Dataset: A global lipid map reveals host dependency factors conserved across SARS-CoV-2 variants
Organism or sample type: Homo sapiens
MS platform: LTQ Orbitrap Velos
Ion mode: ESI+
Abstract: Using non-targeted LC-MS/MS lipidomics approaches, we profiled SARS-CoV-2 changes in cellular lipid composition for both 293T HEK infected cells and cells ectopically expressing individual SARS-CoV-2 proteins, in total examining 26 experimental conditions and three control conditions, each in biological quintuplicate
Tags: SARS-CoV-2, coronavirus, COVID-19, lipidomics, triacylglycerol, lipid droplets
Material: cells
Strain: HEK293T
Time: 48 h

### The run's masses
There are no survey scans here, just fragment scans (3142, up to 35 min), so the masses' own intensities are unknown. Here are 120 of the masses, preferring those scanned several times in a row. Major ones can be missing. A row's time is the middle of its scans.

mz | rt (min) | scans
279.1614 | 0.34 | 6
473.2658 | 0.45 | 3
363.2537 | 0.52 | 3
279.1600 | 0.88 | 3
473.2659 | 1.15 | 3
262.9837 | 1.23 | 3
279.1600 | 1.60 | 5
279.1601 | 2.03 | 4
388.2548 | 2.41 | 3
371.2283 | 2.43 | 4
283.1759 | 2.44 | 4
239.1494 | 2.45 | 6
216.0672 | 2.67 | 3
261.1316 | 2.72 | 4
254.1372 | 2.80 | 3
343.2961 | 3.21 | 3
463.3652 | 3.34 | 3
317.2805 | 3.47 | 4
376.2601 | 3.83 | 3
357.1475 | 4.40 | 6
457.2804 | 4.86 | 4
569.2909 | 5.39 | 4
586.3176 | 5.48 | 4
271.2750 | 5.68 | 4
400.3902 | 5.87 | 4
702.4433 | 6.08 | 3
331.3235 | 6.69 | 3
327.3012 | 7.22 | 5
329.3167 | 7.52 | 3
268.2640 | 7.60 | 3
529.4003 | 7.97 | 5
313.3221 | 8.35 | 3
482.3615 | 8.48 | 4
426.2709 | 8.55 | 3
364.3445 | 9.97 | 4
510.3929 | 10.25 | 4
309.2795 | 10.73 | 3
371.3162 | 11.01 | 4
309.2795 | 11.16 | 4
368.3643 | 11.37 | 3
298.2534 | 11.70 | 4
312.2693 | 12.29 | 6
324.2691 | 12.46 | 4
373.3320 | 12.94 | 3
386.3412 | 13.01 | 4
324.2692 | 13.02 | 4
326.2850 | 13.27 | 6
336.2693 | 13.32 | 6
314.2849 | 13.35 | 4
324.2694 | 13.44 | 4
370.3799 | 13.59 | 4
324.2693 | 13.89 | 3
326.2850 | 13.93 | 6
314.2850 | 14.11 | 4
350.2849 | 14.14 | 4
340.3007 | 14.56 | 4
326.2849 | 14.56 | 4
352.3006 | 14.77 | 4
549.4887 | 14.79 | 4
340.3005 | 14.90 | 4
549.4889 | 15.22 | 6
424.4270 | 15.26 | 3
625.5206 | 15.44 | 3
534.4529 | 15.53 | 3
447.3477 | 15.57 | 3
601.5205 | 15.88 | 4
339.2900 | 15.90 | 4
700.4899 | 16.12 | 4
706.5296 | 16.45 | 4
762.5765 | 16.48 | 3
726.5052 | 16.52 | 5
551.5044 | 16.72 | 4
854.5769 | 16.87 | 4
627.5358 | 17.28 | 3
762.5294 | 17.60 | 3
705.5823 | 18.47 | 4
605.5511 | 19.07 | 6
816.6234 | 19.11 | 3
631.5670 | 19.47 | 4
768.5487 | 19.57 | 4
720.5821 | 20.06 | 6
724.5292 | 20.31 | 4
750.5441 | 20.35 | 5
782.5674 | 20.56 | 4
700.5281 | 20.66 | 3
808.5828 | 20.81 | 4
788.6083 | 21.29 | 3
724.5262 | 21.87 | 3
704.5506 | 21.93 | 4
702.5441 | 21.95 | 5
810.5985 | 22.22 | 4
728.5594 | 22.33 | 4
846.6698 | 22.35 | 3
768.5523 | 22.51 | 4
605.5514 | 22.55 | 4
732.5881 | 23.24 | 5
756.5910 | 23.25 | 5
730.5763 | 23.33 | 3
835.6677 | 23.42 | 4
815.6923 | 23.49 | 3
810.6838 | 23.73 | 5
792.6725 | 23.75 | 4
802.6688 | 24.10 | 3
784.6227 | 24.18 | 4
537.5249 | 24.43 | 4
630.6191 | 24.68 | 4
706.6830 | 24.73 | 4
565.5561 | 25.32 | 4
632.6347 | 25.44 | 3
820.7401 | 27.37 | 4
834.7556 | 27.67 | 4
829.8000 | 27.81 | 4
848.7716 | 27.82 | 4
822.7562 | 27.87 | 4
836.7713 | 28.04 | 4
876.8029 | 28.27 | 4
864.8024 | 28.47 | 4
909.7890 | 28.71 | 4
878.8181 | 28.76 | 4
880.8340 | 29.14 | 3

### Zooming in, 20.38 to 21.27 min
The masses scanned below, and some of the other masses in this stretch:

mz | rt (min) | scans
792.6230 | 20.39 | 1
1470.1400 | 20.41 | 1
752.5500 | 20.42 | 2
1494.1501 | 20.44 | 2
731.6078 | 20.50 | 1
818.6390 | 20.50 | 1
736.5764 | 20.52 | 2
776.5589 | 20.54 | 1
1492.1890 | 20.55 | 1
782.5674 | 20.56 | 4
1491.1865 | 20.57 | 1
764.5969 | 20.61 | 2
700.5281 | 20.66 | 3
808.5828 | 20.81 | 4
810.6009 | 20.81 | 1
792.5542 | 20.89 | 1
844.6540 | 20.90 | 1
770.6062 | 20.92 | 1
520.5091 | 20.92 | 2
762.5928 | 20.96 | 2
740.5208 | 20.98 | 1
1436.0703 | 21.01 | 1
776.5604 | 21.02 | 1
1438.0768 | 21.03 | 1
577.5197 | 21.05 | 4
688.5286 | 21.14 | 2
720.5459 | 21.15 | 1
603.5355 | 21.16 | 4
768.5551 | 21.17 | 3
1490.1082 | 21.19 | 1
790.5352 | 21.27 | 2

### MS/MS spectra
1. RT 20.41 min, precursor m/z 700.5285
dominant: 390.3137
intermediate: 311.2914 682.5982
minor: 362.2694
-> Ion formula probably C39H75NO7P+. A better scan would help confirm this.

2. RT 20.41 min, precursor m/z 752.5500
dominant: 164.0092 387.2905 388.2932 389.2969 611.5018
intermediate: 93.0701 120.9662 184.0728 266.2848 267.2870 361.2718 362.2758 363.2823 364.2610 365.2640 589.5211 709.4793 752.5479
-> Small ions: 93.0701 C7H9+.

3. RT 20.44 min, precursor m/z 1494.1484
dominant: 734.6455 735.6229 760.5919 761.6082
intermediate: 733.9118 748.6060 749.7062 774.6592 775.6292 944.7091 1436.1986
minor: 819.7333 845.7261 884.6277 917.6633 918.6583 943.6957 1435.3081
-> Ion formula probably C80H164N2NaO16P2+. This ion alone may not settle the call. Some main peaks are unassigned, so the spectrum may be mixed.

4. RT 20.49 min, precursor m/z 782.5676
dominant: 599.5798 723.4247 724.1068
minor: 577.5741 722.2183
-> Ion formula probably C42H82NNaO8P+. Some main peaks are unassigned, so the spectrum may be mixed.

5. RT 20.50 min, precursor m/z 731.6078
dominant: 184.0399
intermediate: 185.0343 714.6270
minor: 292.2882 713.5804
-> The ion is C41H84N2O6P+.

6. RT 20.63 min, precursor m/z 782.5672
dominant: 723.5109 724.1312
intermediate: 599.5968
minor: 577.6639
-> Ion formula probably C42H82NNaO8P+.

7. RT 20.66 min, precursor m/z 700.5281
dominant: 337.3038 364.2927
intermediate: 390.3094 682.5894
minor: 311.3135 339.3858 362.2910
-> The ion is C39H75NO7P+. A better scan would help confirm this. Some main peaks are unassigned, so the spectrum may be mixed.

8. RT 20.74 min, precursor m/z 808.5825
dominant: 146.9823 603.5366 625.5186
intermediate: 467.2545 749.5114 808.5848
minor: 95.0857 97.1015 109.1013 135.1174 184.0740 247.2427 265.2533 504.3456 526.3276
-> Fragment formulas: 749.5114 C41H75NaO8P+, 603.5366 C39H71O4+, 146.9823 C2H5NaO4P+. The ion is C44H84NNaO8P+. Likely class: Glycerophospholipids.

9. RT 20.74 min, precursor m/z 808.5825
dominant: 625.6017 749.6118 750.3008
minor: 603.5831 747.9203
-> The ion is C44H84NNaO8P+. A better scan would help confirm this.

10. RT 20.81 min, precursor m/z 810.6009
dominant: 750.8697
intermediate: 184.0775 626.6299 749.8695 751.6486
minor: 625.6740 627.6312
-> Ion formula probably C46H85NO8P+. Some main peaks are unassigned, so the spectrum may be mixed.

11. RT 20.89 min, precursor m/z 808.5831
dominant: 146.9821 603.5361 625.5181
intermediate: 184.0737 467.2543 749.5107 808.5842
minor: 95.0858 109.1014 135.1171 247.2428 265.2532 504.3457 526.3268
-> Fragments: 603.5361 C39H71O4+, 146.9821 C2H5NaO4P+. C44H84NNaO8P+; most likely C44H84NO8P as [M+Na]+. No structure assigned.

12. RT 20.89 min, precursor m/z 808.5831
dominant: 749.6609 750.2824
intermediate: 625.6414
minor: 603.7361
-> Ion formula probably C44H84NNaO8P+. A better scan would help confirm this. Some main peaks are unassigned, so the spectrum may be mixed.

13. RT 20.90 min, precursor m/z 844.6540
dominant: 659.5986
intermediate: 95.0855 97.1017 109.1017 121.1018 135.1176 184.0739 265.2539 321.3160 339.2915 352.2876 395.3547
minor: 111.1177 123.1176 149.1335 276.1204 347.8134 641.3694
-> Small ions: 135.1176 C10H15+, 121.1018 C9H13+, 109.1017 C8H13+, 97.1017 C7H13+, 95.0855 C7H11+.

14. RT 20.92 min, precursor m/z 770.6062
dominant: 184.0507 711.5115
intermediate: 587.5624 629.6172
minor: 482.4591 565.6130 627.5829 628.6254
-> Ion formula probably C44H85NO7P+. A better scan would help confirm this.

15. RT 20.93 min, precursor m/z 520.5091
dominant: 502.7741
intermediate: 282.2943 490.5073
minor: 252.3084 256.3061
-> Reads as inorganic or metal-containing ion.

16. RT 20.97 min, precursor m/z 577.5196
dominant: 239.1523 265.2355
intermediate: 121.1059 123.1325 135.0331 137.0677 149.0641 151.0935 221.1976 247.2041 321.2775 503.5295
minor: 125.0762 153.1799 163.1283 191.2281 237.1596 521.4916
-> Ion formula probably C37H69O4+. A better scan would help confirm this. Some main peaks are unassigned, so the spectrum may be mixed.

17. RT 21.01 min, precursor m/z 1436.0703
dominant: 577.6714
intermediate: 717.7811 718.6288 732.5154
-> Ion formula probably C78H153N2O16P2+. This ion alone may not settle the call. Some main peaks are unassigned, so the spectrum may be mixed.

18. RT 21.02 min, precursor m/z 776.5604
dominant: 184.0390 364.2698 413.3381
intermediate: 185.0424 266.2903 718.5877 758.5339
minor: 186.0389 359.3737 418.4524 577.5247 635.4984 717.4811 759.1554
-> Ion formula probably C45H79NO7P+. A better scan would help confirm this.

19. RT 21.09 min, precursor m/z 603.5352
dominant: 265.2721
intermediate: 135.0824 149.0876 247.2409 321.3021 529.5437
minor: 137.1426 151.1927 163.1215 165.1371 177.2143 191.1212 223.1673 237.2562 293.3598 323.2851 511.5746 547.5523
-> The ion is C39H71O4+. A better scan would help confirm this. Some main peaks are unassigned, so the spectrum may be mixed.

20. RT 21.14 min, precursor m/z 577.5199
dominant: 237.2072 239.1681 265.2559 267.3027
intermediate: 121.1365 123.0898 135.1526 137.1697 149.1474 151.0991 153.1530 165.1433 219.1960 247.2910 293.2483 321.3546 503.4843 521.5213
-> Peaks explained: 503.4843 C34H63O2+, 293.2483 C19H33O2+, 219.1960 C12H27O3+. Ion formula probably C37H69O4+. Some main peaks are unassigned, so the spectrum may be mixed.

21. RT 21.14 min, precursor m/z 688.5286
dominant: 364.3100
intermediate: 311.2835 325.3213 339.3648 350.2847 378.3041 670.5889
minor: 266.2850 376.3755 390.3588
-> C38H75NO7P+; most likely C38H74NO7P as [M+H]+. No structure assigned. A better scan would help confirm this.

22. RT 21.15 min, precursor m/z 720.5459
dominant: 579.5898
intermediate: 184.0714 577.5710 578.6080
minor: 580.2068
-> Ion formula probably C39H77NO8P+. The selected precursor is its M+2 isotope peak.

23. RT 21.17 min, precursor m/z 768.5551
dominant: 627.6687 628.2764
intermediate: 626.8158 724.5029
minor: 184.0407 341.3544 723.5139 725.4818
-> Ion formula probably C43H79NO8P+. Some main peaks are unassigned, so the spectrum may be mixed.

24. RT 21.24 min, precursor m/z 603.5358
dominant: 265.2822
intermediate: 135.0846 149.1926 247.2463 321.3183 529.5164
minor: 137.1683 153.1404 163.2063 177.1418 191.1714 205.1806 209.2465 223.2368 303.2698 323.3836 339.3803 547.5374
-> The ion is C39H71O4+. A better scan would help confirm this. Some main peaks are unassigned, so the spectrum may be mixed.

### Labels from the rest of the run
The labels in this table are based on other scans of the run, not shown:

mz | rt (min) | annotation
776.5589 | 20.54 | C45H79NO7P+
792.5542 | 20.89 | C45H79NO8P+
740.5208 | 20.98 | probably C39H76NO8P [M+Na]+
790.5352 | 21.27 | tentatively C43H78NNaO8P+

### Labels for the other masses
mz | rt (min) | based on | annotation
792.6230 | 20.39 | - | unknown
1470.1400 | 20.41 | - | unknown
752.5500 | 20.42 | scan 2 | unknown
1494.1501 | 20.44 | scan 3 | tentatively C80H164N2NaO16P2+ (the spectrum may be mixed)
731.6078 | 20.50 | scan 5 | probably C41H84N2O6P+
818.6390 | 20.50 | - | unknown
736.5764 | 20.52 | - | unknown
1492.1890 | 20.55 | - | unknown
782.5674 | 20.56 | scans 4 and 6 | tentatively C42H82NNaO8P+ (the spectrum may be mixed)
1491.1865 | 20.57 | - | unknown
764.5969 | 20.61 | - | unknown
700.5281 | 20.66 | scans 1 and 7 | tentatively C39H75NO7P+
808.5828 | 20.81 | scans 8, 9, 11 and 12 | probably C44H84NO8P [M+Na]+
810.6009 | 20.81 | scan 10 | tentatively C46H85NO8P+ (the spectrum may be mixed)
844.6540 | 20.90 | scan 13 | unknown
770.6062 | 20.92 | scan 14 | tentatively C44H85NO7P+
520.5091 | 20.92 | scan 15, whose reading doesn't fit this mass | unknown
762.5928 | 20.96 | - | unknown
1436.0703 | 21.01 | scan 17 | tentatively C78H153N2O16P2+ (the spectrum may be mixed)
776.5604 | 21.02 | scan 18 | tentatively C45H79NO7P+
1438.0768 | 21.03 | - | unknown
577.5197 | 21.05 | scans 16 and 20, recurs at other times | tentatively C37H69O4+ (the spectrum may be mixed) (perhaps background, or a peak's tail)
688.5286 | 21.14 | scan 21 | probably C38H74NO7P [M+H]+
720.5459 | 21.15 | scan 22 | perhaps an isotope peak of C39H77NO8P+
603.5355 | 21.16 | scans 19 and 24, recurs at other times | probably C39H71O4+ (the spectrum may be mixed) (perhaps background, or a peak's tail)
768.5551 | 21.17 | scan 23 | tentatively C43H79NO8P+ (the spectrum may be mixed)
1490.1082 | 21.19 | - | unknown